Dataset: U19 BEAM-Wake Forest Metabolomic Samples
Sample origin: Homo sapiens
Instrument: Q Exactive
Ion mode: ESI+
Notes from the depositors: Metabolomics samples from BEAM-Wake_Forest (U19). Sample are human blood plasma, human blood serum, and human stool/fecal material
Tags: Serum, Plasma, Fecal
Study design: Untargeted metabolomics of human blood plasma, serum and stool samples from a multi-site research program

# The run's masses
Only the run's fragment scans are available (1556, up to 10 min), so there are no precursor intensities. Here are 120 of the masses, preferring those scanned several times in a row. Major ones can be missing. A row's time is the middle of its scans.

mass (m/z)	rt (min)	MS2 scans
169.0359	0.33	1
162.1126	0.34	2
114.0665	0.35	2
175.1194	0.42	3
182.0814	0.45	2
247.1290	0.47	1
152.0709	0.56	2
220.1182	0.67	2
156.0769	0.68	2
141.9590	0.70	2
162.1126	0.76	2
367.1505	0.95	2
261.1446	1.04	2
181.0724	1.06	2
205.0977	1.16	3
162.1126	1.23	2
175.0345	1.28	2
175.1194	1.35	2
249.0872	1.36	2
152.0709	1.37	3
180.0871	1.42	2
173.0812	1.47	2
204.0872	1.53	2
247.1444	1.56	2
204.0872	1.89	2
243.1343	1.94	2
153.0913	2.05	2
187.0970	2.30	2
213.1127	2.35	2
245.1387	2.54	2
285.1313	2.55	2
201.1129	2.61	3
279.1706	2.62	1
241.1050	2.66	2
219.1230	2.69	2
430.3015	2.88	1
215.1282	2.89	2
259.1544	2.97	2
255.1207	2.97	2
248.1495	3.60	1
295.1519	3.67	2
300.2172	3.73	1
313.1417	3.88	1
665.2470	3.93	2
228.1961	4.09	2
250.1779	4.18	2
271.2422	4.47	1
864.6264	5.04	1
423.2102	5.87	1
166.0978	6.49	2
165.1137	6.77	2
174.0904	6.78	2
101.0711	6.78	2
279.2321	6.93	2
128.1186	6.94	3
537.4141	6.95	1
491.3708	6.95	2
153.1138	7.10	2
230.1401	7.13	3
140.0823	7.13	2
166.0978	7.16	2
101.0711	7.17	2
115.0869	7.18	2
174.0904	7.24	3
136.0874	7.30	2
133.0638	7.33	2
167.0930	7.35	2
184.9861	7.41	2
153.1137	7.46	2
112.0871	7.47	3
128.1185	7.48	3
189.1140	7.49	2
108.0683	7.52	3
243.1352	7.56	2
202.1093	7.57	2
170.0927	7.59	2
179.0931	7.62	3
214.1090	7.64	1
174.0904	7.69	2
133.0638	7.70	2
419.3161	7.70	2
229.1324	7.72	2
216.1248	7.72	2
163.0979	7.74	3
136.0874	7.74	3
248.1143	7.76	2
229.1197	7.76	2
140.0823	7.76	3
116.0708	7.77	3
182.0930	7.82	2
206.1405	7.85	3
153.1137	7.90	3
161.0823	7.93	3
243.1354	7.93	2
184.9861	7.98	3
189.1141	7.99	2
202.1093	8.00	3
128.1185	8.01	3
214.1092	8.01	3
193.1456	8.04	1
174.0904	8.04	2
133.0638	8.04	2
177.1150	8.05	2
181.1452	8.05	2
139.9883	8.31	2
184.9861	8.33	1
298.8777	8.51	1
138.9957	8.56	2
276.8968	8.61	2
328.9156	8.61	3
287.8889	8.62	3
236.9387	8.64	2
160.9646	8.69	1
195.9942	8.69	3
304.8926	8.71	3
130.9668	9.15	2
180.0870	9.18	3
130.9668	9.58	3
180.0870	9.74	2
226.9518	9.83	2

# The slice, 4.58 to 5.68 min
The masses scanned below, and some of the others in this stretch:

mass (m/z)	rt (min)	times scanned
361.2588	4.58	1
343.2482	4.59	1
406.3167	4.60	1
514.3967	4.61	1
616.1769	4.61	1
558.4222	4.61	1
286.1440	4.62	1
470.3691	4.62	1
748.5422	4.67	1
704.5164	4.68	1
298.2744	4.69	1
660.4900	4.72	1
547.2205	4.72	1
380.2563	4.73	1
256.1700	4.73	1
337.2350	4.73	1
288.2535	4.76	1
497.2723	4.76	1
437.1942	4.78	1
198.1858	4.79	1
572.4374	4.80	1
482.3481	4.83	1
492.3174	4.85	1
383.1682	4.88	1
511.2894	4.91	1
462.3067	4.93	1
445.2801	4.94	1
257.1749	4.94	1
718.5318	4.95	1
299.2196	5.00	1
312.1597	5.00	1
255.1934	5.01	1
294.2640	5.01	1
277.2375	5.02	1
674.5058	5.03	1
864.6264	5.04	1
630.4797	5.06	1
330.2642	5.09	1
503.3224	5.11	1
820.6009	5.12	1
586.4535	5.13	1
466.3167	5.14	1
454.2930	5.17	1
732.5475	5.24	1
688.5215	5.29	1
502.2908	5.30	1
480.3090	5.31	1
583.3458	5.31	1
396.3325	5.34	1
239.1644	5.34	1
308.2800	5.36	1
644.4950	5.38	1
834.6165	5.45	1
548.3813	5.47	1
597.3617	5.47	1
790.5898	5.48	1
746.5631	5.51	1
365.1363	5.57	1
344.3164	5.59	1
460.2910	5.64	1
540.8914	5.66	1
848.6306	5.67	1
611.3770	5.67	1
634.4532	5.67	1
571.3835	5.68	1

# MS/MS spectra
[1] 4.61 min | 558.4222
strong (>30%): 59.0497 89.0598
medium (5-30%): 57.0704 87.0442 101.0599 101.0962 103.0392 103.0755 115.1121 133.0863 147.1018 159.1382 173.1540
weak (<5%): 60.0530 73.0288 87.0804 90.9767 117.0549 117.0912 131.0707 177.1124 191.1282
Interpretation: Likely formula C27H56O10 ([M+NH4]+, ion C27H60NO10+). Confidence 0.95. Likely class: Organooxygen compounds.
Peak formulas, by exact mass: 173.1540 = C10H21O2+ | 159.1382 = C9H19O2+ | 147.1018 = C7H15O3+ | 133.0863 = C6H13O3+ | 117.0912 = C6H13O2+ | 117.0549 = C5H9O3+ | 115.1121 = C7H15O+ | 103.0755 = C5H11O2+ | 103.0392 = C4H7O3+ | 101.0962 = C6H13O+ | 101.0599 = C5H9O2+ | 89.0598 = C4H9O2+ | 87.0442 = C4H7O2+ | 73.0288 = C3H5O2+ | 59.0497 = C3H7O+ | 57.0704 = C4H9+
Ranked candidates for C27H56O10 [M+NH4]+: CCCCOCC(C)OCC(C)OCC(C)OCC(C)OCC(C)OCCOCCOCCOCCO (in silico): 9% | CCCCCOCCOCCOCCOCCOCCOCCOCCOCCOCCOCCCC: 8% | not listed: 83%

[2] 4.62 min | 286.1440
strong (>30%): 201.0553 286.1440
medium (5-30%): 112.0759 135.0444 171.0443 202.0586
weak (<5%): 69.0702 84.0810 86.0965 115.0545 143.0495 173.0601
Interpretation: C17H19NO3, seen as [M+H]+. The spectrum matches Piperine, O=C(C=CC=Cc1ccc2c(c1)OCO2)N1CCCCC1 (MSI level 2).
Peak formulas, by exact mass: 286.1440 = C17H20NO3+ precursor | 201.0553 = C12H9O3+ (piece *C(=O)C=CC=Cc1ccc2c(c1)OCO2) | 173.0601 = C11H9O2+ (piece *C=CC=Cc1ccc2c(c1)OCO2) | 171.0443 = C11H7O2+ (C6H13NO lost) | 143.0495 = C10H7O+ (C7H13NO2 lost) | 135.0444 = C8H7O2+ (C9H13NO lost) | 115.0545 = C9H7+ (C8H13NO3 lost) | 112.0759 = C6H10NO+ (piece *C(=O)N1CCCCC1) | 86.0965 = C5H12N+ (piece *N1CCCCC1) | 84.0810 = C5H10N+ tetrahydropyridinium (piperidine type)

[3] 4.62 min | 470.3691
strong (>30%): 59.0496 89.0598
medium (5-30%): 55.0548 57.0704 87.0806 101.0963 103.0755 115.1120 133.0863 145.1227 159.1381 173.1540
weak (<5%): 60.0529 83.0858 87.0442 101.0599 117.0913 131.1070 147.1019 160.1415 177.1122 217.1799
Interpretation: Likely formula C23H48O8 ([M+NH4]+, ion C23H52NO8+). Confidence 0.98. Likely class: Organooxygen compounds.
Peak formulas, by exact mass: 173.1540 = C10H21O2+ | 159.1381 = C9H19O2+ | 147.1019 = C7H15O3+ | 145.1227 = C8H17O2+ | 133.0863 = C6H13O3+ | 131.1070 = C7H15O2+ | 117.0913 = C6H13O2+ | 115.1120 = C7H15O+ | 103.0755 = C5H11O2+ | 101.0963 = C6H13O+ | 89.0598 = C4H9O2+ | 87.0806 = C5H11O+ | 87.0442 = C4H7O2+ | 59.0496 = C3H7O+ | 57.0704 = C4H9+ | 55.0548 = C4H7+
Ranked candidates for C23H48O8 [M+NH4]+: CCCCOCCCOCCOCCOCCOCCOCCOCCOCCCC (in silico): 8% | CCCCCOCCOCCOCCOCCOCCOCCOCCOCCCC: 4% | not listed: 88%

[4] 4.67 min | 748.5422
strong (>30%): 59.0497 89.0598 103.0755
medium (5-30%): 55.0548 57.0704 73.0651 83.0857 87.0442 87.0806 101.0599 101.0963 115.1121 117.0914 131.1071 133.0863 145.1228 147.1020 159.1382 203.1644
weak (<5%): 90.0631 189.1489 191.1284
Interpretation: Likely formula C36H74O14 ([M+NH4]+, ion C36H78NO14+). Confidence 0.94. Likely class: Organooxygen compounds.
Peak formulas, by exact mass: 203.1644 = C11H23O3+ | 191.1284 = C9H19O4+ | 189.1489 = C10H21O3+ | 159.1382 = C9H19O2+ | 147.1020 = C7H15O3+ | 145.1228 = C8H17O2+ | 133.0863 = C6H13O3+ | 131.1071 = C7H15O2+ | 117.0914 = C6H13O2+ | 115.1121 = C7H15O+ | 103.0755 = C5H11O2+ | 101.0963 = C6H13O+ | 101.0599 = C5H9O2+ | 89.0598 = C4H9O2+ | 87.0806 = C5H11O+ | 87.0442 = C4H7O2+ | 83.0857 = C6H11+ | 73.0651 = C4H9O+ | 59.0497 = C3H7O+ | 57.0704 = C4H9+ | 55.0548 = C4H7+

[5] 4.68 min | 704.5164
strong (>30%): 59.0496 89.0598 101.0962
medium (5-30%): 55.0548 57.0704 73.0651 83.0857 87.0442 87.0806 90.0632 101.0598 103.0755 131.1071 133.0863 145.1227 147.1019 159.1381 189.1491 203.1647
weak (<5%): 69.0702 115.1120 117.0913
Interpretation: Likely formula C34H70O13 ([M+NH4]+, ion C34H74NO13+). Confidence 0.95. Likely class: Organooxygen compounds.
Peak formulas, by exact mass: 203.1647 = C11H23O3+ | 189.1491 = C10H21O3+ | 159.1381 = C9H19O2+ | 147.1019 = C7H15O3+ | 145.1227 = C8H17O2+ | 133.0863 = C6H13O3+ | 131.1071 = C7H15O2+ | 117.0913 = C6H13O2+ | 115.1120 = C7H15O+ | 103.0755 = C5H11O2+ | 101.0962 = C6H13O+ | 101.0598 = C5H9O2+ | 89.0598 = C4H9O2+ | 87.0806 = C5H11O+ | 87.0442 = C4H7O2+ | 83.0857 = C6H11+ | 73.0651 = C4H9O+ | 59.0496 = C3H7O+ | 57.0704 = C4H9+ | 55.0548 = C4H7+

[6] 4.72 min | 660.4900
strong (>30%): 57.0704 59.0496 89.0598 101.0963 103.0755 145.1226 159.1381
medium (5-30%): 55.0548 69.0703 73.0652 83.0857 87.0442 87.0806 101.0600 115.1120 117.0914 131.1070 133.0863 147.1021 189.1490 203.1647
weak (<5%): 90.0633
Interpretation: Likely formula C32H66O12 ([M+NH4]+, ion C32H70NO12+). Confidence 0.98. Likely class: Organooxygen compounds.
Peak formulas, by exact mass: 203.1647 = C11H23O3+ | 189.1490 = C10H21O3+ | 159.1381 = C9H19O2+ | 147.1021 = C7H15O3+ | 145.1226 = C8H17O2+ | 133.0863 = C6H13O3+ | 131.1070 = C7H15O2+ | 117.0914 = C6H13O2+ | 115.1120 = C7H15O+ | 103.0755 = C5H11O2+ | 101.0963 = C6H13O+ | 101.0600 = C5H9O2+ | 89.0598 = C4H9O2+ | 87.0806 = C5H11O+ | 87.0442 = C4H7O2+ | 83.0857 = C6H11+ | 73.0652 = C4H9O+ | 69.0703 = C5H9+ | 59.0496 = C3H7O+ | 57.0704 = C4H9+ | 55.0548 = C4H7+

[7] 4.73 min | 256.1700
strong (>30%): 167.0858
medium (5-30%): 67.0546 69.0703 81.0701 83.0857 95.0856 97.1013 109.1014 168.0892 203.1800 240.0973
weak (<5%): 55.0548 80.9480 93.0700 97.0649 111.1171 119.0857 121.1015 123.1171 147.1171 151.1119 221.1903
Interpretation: Ion formula C17H22NO+; adduct and structure open. Confidence 1.00.
Peak formulas, by exact mass: 167.0858 = C13H11+ (C4H11NO lost) | 121.1015 = C9H13+ (C8H9NO lost) | 109.1014 = C8H13+ (C9H9NO lost) | 97.1013 = C7H13+ (C10H9NO lost) | 95.0856 = C7H11+ (C10H11NO lost) | 83.0857 = C6H11+ (C11H11NO lost) | 81.0701 = C6H9+ (C11H13NO lost) | 69.0703 = C5H9+ (C12H13NO lost) | 67.0546 = C5H7+ (C12H15NO lost)

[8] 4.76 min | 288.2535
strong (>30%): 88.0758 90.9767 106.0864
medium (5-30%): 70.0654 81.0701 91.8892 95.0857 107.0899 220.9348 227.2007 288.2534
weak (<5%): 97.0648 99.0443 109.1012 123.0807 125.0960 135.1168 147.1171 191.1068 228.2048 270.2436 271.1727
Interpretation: [M+H]+ of C16H33NO3: Lauryl diethanolamide, CCCCCCCCCCCC(=O)N(CCO)CCO, or an isomer much like it. Confidence 0.92. Likely class: Fatty Acyls.
Peak formulas, by exact mass: 288.2534 = C16H34NO3+ precursor | 227.2007 = C14H27O2+ (C2H7NO lost) | 147.1171 = C11H15+ | 109.1012 = C8H13+ | 106.0864 = C4H12NO2+ (C12H22O lost) | 95.0857 = C7H11+ | 88.0758 = C4H10NO+ | 81.0701 = C6H9+ | 70.0654 = C4H8N+

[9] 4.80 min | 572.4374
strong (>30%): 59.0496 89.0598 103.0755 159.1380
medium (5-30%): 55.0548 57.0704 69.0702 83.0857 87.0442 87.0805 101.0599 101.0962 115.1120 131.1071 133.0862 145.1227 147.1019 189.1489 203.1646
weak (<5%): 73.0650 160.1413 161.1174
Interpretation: Likely formula C28H58O10 ([M+NH4]+, ion C28H62NO10+). Confidence 0.97. Likely class: Organooxygen compounds.
Peak formulas, by exact mass: 203.1646 = C11H23O3+ | 189.1489 = C10H21O3+ | 161.1174 = C8H17O3+ | 159.1380 = C9H19O2+ | 147.1019 = C7H15O3+ | 145.1227 = C8H17O2+ | 133.0862 = C6H13O3+ | 131.1071 = C7H15O2+ | 115.1120 = C7H15O+ | 103.0755 = C5H11O2+ | 101.0962 = C6H13O+ | 101.0599 = C5H9O2+ | 89.0598 = C4H9O2+ | 87.0805 = C5H11O+ | 87.0442 = C4H7O2+ | 83.0857 = C6H11+ | 73.0650 = C4H9O+ | 69.0702 = C5H9+ | 59.0496 = C3H7O+ | 57.0704 = C4H9+ | 55.0548 = C4H7+

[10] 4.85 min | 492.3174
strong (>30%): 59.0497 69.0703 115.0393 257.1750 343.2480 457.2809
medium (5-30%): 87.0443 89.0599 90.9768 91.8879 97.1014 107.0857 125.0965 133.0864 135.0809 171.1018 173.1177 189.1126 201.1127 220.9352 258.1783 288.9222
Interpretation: Likely formula C24H42O9 ([M+NH4]+, ion C24H46NO9+). Confidence 0.94.
Peak formulas, by exact mass: 457.2809 = C24H41O8+ (H2O + NH3 lost) | 343.2480 = C19H35O5+ (C5H11NO4 lost) | 257.1750 = C14H25O4+ | 201.1127 = C10H17O4+ | 189.1126 = C9H17O4+ | 173.1177 = C9H17O3+ | 171.1018 = C9H15O3+ | 135.0809 = C9H11O+ | 133.0864 = C6H13O3+ | 125.0965 = C8H13O+ | 115.0393 = C5H7O3+ | 107.0857 = C8H11+ | 97.1014 = C7H13+ | 89.0599 = C4H9O2+ | 87.0443 = C4H7O2+ | 69.0703 = C5H9+ | 59.0497 = C3H7O+

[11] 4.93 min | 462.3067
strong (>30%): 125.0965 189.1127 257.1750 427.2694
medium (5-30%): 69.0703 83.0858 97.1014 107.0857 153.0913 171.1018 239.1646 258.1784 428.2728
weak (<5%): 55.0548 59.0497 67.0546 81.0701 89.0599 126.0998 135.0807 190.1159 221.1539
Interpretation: Likely formula C23H40O8 ([M+NH4]+, ion C23H44NO8+). Confidence 0.98.
Peak formulas, by exact mass: 427.2694 = C23H39O7+ (H2O + NH3 lost) | 257.1750 = C14H25O4+ | 239.1646 = C14H23O3+ | 189.1127 = C9H17O4+ | 171.1018 = C9H15O3+ | 153.0913 = C9H13O2+ | 125.0965 = C8H13O+ | 107.0857 = C8H11+ | 97.1014 = C7H13+ | 83.0858 = C6H11+ | 69.0703 = C5H9+ | 59.0497 = C3H7O+ | 55.0548 = C4H7+
Ranked candidates for C23H40O8 [M+NH4]+: CC(C)(COC(=O)CCCCCCCC(=O)O)COC(=O)CCCCCCCC(=O)O (in silico): 13% | O=C(O)CCCCCCCC(=O)OCCCCCOC(=O)CCCCCCCC(=O)O (in silico): 3% | not listed: 84%

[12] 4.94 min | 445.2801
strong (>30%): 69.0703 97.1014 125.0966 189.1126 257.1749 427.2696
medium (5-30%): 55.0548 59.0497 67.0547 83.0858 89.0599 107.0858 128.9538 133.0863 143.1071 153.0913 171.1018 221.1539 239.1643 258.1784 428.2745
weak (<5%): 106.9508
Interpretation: Comes out with scan 11, and together they fit one molecule, C23H40O8, as [M+NH4]+ there and [M+H]+ here. The ion is then C23H41O8+.
Peak formulas, by exact mass: 427.2696 = C23H39O7+ (H2O lost) | 257.1749 = C14H25O4+ (C9H16O4 lost) | 239.1643 = C14H23O3+ | 221.1539 = C14H21O2+ | 189.1126 = C9H17O4+ | 171.1018 = C9H15O3+ | 153.0913 = C9H13O2+ | 143.1071 = C8H15O2+ | 133.0863 = C6H13O3+ | 125.0966 = C8H13O+ | 107.0858 = C8H11+ | 97.1014 = C7H13+ | 89.0599 = C4H9O2+ | 83.0858 = C6H11+ | 69.0703 = C5H9+ | 67.0547 = C5H7+ | 59.0497 = C3H7O+ | 55.0548 = C4H7+
Ranked candidates for C23H40O8 [M+H]+: CC(C)(COC(=O)CCCCCCCC(=O)O)COC(=O)CCCCCCCC(=O)O (in silico): 17% | O=C(O)CCCCCCCC(=O)OCCCCCOC(=O)CCCCCCCC(=O)O (in silico): 3% | not listed: 80%

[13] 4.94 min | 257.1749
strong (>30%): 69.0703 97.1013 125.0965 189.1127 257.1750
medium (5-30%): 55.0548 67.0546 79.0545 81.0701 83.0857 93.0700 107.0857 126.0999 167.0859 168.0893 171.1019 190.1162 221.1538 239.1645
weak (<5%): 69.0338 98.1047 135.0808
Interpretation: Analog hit: Azelaic acid | O=C(O)CCCCCCCC(=O)O | [M+H]+ | delta +68.0626 | +C5H8. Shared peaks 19, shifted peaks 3. Likely C14H24O4, observed as [M+H]+. The link is tentative.
Peak formulas, by exact mass: 257.1750 = C14H25O4+ precursor | 239.1645 = C14H23O3+ (H2O lost) | 221.1538 = C14H21O2+ (2 H2O lost) | 189.1127 = C9H17O4+ (C5H8 lost) | 171.1019 = C9H15O3+ (C5H10O lost) | 135.0808 = C9H11O+ | 125.0965 = C8H13O+ (C6H12O3 lost) | 107.0857 = C8H11+ (C6H14O4 lost) | 97.1013 = C7H13+ (C7H12O4 lost) | 93.0700 = C7H9+ (C7H16O4 lost) | 83.0857 = C6H11+ (C8H14O4 lost) | 81.0701 = C6H9+ (C8H16O4 lost) | 79.0545 = C6H7+ (C8H18O4 lost) | 69.0703 = C5H9+ (C9H16O4 lost) | 69.0338 = C4H5O+ (C10H20O3 lost) | 67.0546 = C5H7+ (C9H18O4 lost) | 55.0548 = C4H7+

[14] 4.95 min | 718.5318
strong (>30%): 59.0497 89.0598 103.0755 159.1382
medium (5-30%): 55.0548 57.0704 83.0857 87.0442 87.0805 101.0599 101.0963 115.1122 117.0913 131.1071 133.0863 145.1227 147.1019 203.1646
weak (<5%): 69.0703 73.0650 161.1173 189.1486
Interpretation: Likely formula C35H72O13 ([M+NH4]+, ion C35H76NO13+). Confidence 0.96. Likely class: Organooxygen compounds.
Peak formulas, by exact mass: 203.1646 = C11H23O3+ | 189.1486 = C10H21O3+ | 159.1382 = C9H19O2+ | 147.1019 = C7H15O3+ | 145.1227 = C8H17O2+ | 133.0863 = C6H13O3+ | 131.1071 = C7H15O2+ | 117.0913 = C6H13O2+ | 115.1122 = C7H15O+ | 103.0755 = C5H11O2+ | 101.0963 = C6H13O+ | 101.0599 = C5H9O2+ | 89.0598 = C4H9O2+ | 87.0805 = C5H11O+ | 87.0442 = C4H7O2+ | 83.0857 = C6H11+ | 73.0650 = C4H9O+ | 69.0703 = C5H9+ | 59.0497 = C3H7O+ | 57.0704 = C4H9+ | 55.0548 = C4H7+

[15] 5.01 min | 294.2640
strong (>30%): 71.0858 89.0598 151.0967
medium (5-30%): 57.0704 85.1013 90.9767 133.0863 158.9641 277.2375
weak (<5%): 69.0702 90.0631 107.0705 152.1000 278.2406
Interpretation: Likely formula C15H32O4 ([M+NH4]+, ion C15H36NO4+). Confidence 0.99. Likely class: Organooxygen compounds.
Peak formulas, by exact mass: 277.2375 = C15H33O4+ (NH3 lost) | 151.0967 = C6H15O4+ (C9H21N lost) | 107.0705 = C4H11O3+ (C11H25NO lost) | 85.1013 = C6H13+ | 71.0858 = C5H11+ | 57.0704 = C4H9+
Ranked candidates for C15H32O4 [M+NH4]+: 2-[2-(2-nonoxyethoxy)ethoxy]ethanol, CCCCCCCCCOCCOCCOCCO: 49% | 2-[2-[2-(7-methyloctoxy)ethoxy]ethoxy]ethanol, CC(C)CCCCCCOCCOCCOCCO: 4% | 2-[2-[2-(6-methyloctoxy)ethoxy]ethoxy]ethanol, CCC(C)CCCCCOCCOCCOCCO: 4% | not listed: 43%

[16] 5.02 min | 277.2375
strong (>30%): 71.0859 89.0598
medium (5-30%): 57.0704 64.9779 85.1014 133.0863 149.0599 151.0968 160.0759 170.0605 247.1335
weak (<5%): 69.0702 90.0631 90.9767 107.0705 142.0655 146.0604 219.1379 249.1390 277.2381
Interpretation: Appears at about the same time as scan 15, and the two masses fit one molecule, C15H32O4, as [M+NH4]+ there and [M+H]+ here. [M+H]+ of C15H32O4; best candidate, uncertain: 2-[2-(2-nonoxyethoxy)ethoxy]ethanol, CCCCCCCCCOCCOCCOCCO. Confidence 0.64.
Peak formulas, by exact mass: 277.2381 = C15H33O4+ precursor | 151.0968 = C6H15O4+ (C9H18 lost) | 107.0705 = C4H11O3+ (C11H22O lost) | 85.1014 = C6H13+ (C9H20O4 lost) | 71.0859 = C5H11+ | 57.0704 = C4H9+
Ranked candidates for C15H32O4 [M+H]+: 2-[2-(2-nonoxyethoxy)ethoxy]ethanol, CCCCCCCCCOCCOCCOCCO: 64% | not listed: 36%

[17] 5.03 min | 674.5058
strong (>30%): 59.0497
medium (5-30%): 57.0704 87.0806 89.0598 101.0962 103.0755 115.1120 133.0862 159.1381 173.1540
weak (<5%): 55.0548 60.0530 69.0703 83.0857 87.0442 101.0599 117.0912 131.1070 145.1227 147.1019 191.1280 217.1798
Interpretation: Likely formula C33H68O12 ([M+NH4]+, ion C33H72NO12+). Confidence 0.92. Likely class: Organooxygen compounds.
Peak formulas, by exact mass: 173.1540 = C10H21O2+ | 159.1381 = C9H19O2+ | 147.1019 = C7H15O3+ | 145.1227 = C8H17O2+ | 133.0862 = C6H13O3+ | 131.1070 = C7H15O2+ | 115.1120 = C7H15O+ | 103.0755 = C5H11O2+ | 101.0962 = C6H13O+ | 101.0599 = C5H9O2+ | 89.0598 = C4H9O2+ | 87.0806 = C5H11O+ | 59.0497 = C3H7O+ | 57.0704 = C4H9+

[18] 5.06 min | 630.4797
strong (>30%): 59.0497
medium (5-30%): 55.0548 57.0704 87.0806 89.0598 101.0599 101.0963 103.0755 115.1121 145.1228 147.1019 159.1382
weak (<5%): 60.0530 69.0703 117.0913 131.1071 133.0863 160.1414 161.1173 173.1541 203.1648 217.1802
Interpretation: Likely formula C31H64O11 ([M+NH4]+, ion C31H68NO11+). Confidence 0.96. Likely class: Organooxygen compounds.
Peak formulas, by exact mass: 203.1648 = C11H23O3+ | 159.1382 = C9H19O2+ | 147.1019 = C7H15O3+ | 145.1228 = C8H17O2+ | 131.1071 = C7H15O2+ | 117.0913 = C6H13O2+ | 115.1121 = C7H15O+ | 103.0755 = C5H11O2+ | 101.0963 = C6H13O+ | 101.0599 = C5H9O2+ | 89.0598 = C4H9O2+ | 87.0806 = C5H11O+ | 59.0497 = C3H7O+ | 57.0704 = C4H9+ | 55.0548 = C4H7+

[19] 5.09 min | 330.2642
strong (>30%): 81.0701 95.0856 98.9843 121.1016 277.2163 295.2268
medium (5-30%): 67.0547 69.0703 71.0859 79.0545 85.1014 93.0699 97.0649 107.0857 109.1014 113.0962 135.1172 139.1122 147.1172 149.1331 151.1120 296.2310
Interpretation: Likely formula C18H32O4 ([M+NH4]+, ion C18H36NO4+). Confidence 0.95.
Peak formulas, by exact mass: 295.2268 = C18H31O3+ (H2O + NH3 lost) | 277.2163 = C18H29O2+ (2 H2O + NH3 lost) | 151.1120 = C10H15O+ | 149.1331 = C11H17+ | 147.1172 = C11H15+ | 139.1122 = C9H15O+ (C9H21NO3 lost) | 135.1172 = C10H15+ | 121.1016 = C9H13+ | 113.0962 = C7H13O+ | 109.1014 = C8H13+ | 107.0857 = C8H11+ | 97.0649 = C6H9O+ | 95.0856 = C7H11+ | 93.0699 = C7H9+ | 85.1014 = C6H13+ | 81.0701 = C6H9+ | 79.0545 = C6H7+ | 71.0859 = C5H11+ | 69.0703 = C5H9+ | 67.0547 = C5H7+

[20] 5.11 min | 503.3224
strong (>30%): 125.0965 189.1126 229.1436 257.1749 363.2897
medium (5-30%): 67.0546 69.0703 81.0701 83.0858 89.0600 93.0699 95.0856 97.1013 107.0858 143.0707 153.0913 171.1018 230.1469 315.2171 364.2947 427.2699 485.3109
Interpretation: Likely formula C26H46O9 ([M+H]+, ion C26H47O9+). Confidence 0.79.
Peak formulas, by exact mass: 485.3109 = C26H45O8+ (H2O lost) | 427.2699 = C23H39O7+ (C3H8O2 lost) | 363.2897 = C23H39O3+ (C3H8O6 lost) | 315.2171 = C17H31O5+ (C9H16O4 lost) | 257.1749 = C14H25O4+ | 229.1436 = C12H21O4+ | 189.1126 = C9H17O4+ | 171.1018 = C9H15O3+ | 153.0913 = C9H13O2+ | 143.0707 = C7H11O3+ | 125.0965 = C8H13O+ | 107.0858 = C8H11+ | 97.1013 = C7H13+ | 95.0856 = C7H11+ | 93.0699 = C7H9+ | 89.0600 = C4H9O2+ | 83.0858 = C6H11+ | 81.0701 = C6H9+ | 69.0703 = C5H9+ | 67.0546 = C5H7+

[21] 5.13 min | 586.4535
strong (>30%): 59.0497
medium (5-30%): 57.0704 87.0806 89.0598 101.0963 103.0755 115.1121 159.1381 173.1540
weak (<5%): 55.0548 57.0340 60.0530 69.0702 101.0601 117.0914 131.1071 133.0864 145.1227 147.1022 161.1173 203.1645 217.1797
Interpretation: Likely formula C29H60O10 ([M+NH4]+, ion C29H64NO10+). Confidence 0.90. Likely class: Organooxygen compounds.
Peak formulas, by exact mass: 173.1540 = C10H21O2+ | 159.1381 = C9H19O2+ | 145.1227 = C8H17O2+ | 133.0864 = C6H13O3+ | 115.1121 = C7H15O+ | 103.0755 = C5H11O2+ | 101.0963 = C6H13O+ | 89.0598 = C4H9O2+ | 87.0806 = C5H11O+ | 59.0497 = C3H7O+ | 57.0704 = C4H9+ | 55.0548 = C4H7+

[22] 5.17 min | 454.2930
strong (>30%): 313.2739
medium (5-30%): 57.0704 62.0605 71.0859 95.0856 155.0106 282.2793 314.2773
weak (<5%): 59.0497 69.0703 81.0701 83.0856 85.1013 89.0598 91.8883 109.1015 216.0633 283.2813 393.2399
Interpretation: Lipid: LPE 16:0 (C21H44NO7P, [M+H]+).
Peak formulas, by exact mass: 313.2739 = C19H37O3+ (C2H8NO4P lost) | 282.2793 = C18H36NO+ (C3H9O6P lost) | 155.0106 = C3H8O5P+ | 95.0856 = C7H11+ | 89.0598 = C4H9O2+ | 71.0859 = C5H11+ | 62.0605 = C2H8NO+ | 59.0497 = C3H7O+ | 57.0704 = C4H9+

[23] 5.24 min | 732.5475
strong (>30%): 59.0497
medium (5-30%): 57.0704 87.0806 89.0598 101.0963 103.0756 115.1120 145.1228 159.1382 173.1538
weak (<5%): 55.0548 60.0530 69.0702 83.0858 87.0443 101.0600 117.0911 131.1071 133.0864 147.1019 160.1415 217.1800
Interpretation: Likely formula C36H74O13 ([M+NH4]+, ion C36H78NO13+). Confidence 0.93.
Peak formulas, by exact mass: 173.1538 = C10H21O2+ | 159.1382 = C9H19O2+ | 147.1019 = C7H15O3+ | 145.1228 = C8H17O2+ | 117.0911 = C6H13O2+ | 115.1120 = C7H15O+ | 103.0756 = C5H11O2+ | 101.0963 = C6H13O+ | 101.0600 = C5H9O2+ | 89.0598 = C4H9O2+ | 87.0806 = C5H11O+ | 87.0443 = C4H7O2+ | 69.0702 = C5H9+ | 59.0497 = C3H7O+ | 57.0704 = C4H9+ | 55.0548 = C4H7+

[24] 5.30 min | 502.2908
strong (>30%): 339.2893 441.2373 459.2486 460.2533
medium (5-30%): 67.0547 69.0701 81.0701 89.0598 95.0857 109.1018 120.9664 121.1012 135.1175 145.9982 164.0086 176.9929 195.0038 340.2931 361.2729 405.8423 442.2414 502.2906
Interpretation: LPE 18:1, C23H46NO7P, [M+Na]+ (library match). The chain is known only by its carbons and double bonds.
Peak formulas, by exact mass: 502.2906 = C23H46NNaO7P+ precursor | 459.2486 = C21H41NaO7P+ (C2H5N lost) | 441.2373 = C21H39NaO6P+ (C2H7NO lost) | 361.2729 = C21H38NaO3+ (C2H8NO4P lost) | 339.2893 = C21H39O3+ (C2H7NNaO4P lost) | 195.0038 = C3H9NaO6P+ | 176.9929 = C3H7NaO5P+ | 164.0086 = C2H8NNaO4P+ | 145.9982 = C2H6NNaO3P+ | 135.1175 = C10H15+ | 121.1012 = C9H13+ | 109.1018 = C8H13+ | 95.0857 = C7H11+ | 89.0598 = C4H9O2+ | 81.0701 = C6H9+

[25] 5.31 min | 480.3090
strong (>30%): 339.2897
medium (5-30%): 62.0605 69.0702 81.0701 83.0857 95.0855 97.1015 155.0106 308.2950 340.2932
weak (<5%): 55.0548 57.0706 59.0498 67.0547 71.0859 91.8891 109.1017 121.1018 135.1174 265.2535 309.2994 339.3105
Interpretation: Appears at about the same time as scan 24, and the two masses fit one molecule, C23H46NO7P, as [M+Na]+ there and [M+H]+ here. Lipid: LPE 18:1 (C23H46NO7P, [M+H]+). Double-bond position and branching are not determined.
Peak formulas, by exact mass: 339.2897 = C21H39O3+ (C2H8NO4P lost) | 308.2950 = C20H38NO+ (C3H9O6P lost) | 265.2535 = C18H33O+ | 155.0106 = C3H8O5P+ | 121.1018 = C9H13+ | 97.1015 = C7H13+ | 95.0855 = C7H11+ | 83.0857 = C6H11+ | 81.0701 = C6H9+ | 69.0702 = C5H9+ | 67.0547 = C5H7+ | 62.0605 = C2H8NO+ | 59.0498 = C3H7O+

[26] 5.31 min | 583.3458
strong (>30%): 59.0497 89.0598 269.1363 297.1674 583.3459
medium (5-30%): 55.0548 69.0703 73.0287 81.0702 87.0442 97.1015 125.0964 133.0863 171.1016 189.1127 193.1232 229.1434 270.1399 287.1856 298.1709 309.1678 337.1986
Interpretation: Likely formula C29H52O10 ([M+Na]+, ion C29H52NaO10+). Confidence 0.91.
Peak formulas, by exact mass: 583.3459 = C29H52NaO10+ precursor | 337.1986 = C17H30NaO5+ | 309.1678 = C15H26NaO5+ | 297.1674 = C14H26NaO5+ | 287.1856 = C15H27O5+ | 269.1363 = C12H22NaO5+ | 229.1434 = C12H21O4+ | 193.1232 = C12H17O2+ | 189.1127 = C9H17O4+ | 171.1016 = C9H15O3+ | 133.0863 = C6H13O3+ | 125.0964 = C8H13O+ | 97.1015 = C7H13+ | 89.0598 = C4H9O2+ | 87.0442 = C4H7O2+ | 81.0702 = C6H9+ | 73.0287 = C3H5O2+ | 69.0703 = C5H9+ | 59.0497 = C3H7O+ | 55.0548 = C4H7+

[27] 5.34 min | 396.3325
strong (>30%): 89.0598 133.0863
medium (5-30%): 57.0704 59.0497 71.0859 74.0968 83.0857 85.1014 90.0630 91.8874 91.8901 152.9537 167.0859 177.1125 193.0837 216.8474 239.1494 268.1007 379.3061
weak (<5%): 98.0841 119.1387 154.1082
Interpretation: Likely formula C20H42O6 ([M+NH4]+, ion C20H46NO6+). Confidence 0.94. Likely class: Organooxygen compounds.
Peak formulas, by exact mass: 379.3061 = C20H43O6+ (NH3 lost) | 239.1494 = C10H23O6+ (C10H23N lost) | 177.1125 = C8H17O4+ | 133.0863 = C6H13O3+ | 89.0598 = C4H9O2+ | 85.1014 = C6H13+ | 83.0857 = C6H11+ | 71.0859 = C5H11+ | 59.0497 = C3H7O+ | 57.0704 = C4H9+
Ranked candidates for C20H42O6 [M+NH4]+: 2-[2-[2-[2-(2-decoxyethoxy)ethoxy]ethoxy]ethoxy]ethanol, CCCCCCCCCCOCCOCCOCCOCCOCCO: 52% | CCCCC(C)CCCCOCCOCCOCCOCCOCCO: 6% | CCCCCCC(C)CCOCCOCCOCCOCCOCCO: 5% | CC(C)CCCCCCCOCCOCCOCCOCCOCCO: 4% | CCCCCC(C)CCCOCCOCCOCCOCCOCCO: 4% | not listed: 29%

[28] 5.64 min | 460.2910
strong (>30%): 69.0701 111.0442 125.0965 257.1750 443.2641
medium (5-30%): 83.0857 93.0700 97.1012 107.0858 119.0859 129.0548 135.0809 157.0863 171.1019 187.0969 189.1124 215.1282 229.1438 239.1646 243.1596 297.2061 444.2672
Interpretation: Likely formula C23H38O8 ([M+NH4]+, ion C23H42NO8+). Confidence 0.94.
Peak formulas, by exact mass: 443.2641 = C23H39O8+ (NH3 lost) | 297.2061 = C17H29O4+ (C6H13NO4 lost) | 257.1750 = C14H25O4+ | 243.1596 = C13H23O4+ | 239.1646 = C14H23O3+ | 229.1438 = C12H21O4+ | 215.1282 = C11H19O4+ | 189.1124 = C9H17O4+ | 187.0969 = C9H15O4+ | 171.1019 = C9H15O3+ | 157.0863 = C8H13O3+ | 135.0809 = C9H11O+ | 129.0548 = C6H9O3+ | 125.0965 = C8H13O+ | 119.0859 = C9H11+ | 111.0442 = C6H7O2+ | 107.0858 = C8H11+ | 97.1012 = C7H13+ | 93.0700 = C7H9+ | 83.0857 = C6H11+ | 69.0701 = C5H9+

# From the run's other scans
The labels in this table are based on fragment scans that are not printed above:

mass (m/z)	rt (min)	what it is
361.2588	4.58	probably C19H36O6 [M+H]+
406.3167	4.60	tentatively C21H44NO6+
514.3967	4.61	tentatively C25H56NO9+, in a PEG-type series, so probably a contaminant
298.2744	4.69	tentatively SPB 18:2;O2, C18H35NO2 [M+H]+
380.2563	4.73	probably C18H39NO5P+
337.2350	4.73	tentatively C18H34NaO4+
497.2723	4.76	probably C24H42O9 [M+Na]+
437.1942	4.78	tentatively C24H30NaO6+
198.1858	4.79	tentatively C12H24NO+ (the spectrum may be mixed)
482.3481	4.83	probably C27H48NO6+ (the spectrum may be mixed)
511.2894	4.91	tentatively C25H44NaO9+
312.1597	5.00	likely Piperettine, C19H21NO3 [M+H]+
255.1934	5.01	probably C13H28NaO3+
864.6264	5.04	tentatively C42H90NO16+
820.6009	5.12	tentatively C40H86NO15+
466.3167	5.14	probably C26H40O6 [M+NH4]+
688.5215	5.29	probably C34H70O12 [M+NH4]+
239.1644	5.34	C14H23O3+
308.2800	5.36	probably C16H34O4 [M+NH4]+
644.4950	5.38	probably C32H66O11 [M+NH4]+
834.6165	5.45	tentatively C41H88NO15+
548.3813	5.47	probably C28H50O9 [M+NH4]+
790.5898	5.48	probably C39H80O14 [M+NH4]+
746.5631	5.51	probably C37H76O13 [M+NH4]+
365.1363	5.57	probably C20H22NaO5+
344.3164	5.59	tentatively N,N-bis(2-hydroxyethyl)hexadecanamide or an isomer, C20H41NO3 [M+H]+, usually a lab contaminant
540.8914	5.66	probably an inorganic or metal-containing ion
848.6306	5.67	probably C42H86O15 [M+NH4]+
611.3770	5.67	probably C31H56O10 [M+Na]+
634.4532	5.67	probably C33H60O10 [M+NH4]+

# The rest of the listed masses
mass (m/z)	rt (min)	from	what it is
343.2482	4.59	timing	probably [M+H-H2O]+ of the molecule that gives 361.2588 (C19H36O6)
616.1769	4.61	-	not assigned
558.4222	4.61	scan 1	probably C27H56O10 [M+NH4]+, in a PEG-type series, so probably a contaminant
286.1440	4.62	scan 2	putatively Piperine, C17H19NO3 [M+H]+
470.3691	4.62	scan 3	probably C23H48O8 [M+NH4]+, in a PEG-type series, so probably a contaminant
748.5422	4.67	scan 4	probably C36H74O14 [M+NH4]+
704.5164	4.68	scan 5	probably C34H70O13 [M+NH4]+
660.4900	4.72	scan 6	probably C32H66O12 [M+NH4]+
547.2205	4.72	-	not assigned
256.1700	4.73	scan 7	C17H22NO+
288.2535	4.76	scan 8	Lauryl diethanolamide or an isomer, C16H33NO3 [M+H]+, usually a lab contaminant
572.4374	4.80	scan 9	probably C28H58O10 [M+NH4]+
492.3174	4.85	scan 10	probably C24H42O9 [M+NH4]+
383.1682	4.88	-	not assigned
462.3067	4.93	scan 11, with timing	probably [M+NH4]+ of the molecule that gives 445.2801 (C23H40O8)
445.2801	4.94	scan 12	probably C23H40O8 [M+H]+
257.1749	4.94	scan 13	probably C14H24O4 [M+H]+
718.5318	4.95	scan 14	probably C35H72O13 [M+NH4]+
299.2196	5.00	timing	probably [M+Na]+ of the molecule that gives 277.2375 (tentatively 2-[2-(2-nonoxyethoxy)ethoxy]ethanol), usually a lab contaminant
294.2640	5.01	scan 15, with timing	probably [M+NH4]+ of the molecule that gives 277.2375 (tentatively 2-[2-(2-nonoxyethoxy)ethoxy]ethanol), usually a lab contaminant
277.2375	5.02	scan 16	tentatively 2-[2-(2-nonoxyethoxy)ethoxy]ethanol, C15H32O4 [M+H]+, usually a lab contaminant
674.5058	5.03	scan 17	probably C33H68O12 [M+NH4]+
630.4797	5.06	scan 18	probably C31H64O11 [M+NH4]+
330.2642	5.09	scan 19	probably C18H32O4 [M+NH4]+
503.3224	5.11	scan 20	probably C26H46O9 [M+H]+
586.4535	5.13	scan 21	probably C29H60O10 [M+NH4]+
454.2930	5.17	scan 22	LPE 16:0, C21H44NO7P [M+H]+
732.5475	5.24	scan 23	probably C36H74O13 [M+NH4]+
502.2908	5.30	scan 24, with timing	probably [M+Na]+ of the molecule that gives 480.3090 (LPE 18:1)
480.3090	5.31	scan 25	LPE 18:1, C23H46NO7P [M+H]+
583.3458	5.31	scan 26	probably C29H52O10 [M+Na]+
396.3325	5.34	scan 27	probably C20H42O6 [M+NH4]+
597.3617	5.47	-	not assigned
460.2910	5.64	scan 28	probably C23H38O8 [M+NH4]+
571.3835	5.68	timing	probably [M+H-H2O]+ of the molecule that gives 611.3770 (C31H56O10)

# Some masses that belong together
- At 4.58 min, 2 masses probably come from one molecule, C19H36O6: 361.2588 [M+H]+ and 343.2482 [M+H-H2O]+.
- At 4.94 min, 2 masses probably come from one molecule, C23H40O8: 445.2801 [M+H]+ and 462.3067 [M+NH4]+.
- At 5.02 min, 3 masses probably come from one molecule, tentatively 2-[2-(2-nonoxyethoxy)ethoxy]ethanol (C15H32O4), usually a lab contaminant: 277.2375 [M+H]+, 299.2196 [M+Na]+ and 294.2640 [M+NH4]+.
- At 5.31 min, 2 masses probably come from one molecule, LPE 18:1 (C23H46NO7P): 480.3090 [M+H]+ and 502.2908 [M+Na]+.
- At 5.67 min, 2 masses probably come from one molecule, C31H56O10: 611.3770 [M+Na]+ and 571.3835 [M+H-H2O]+.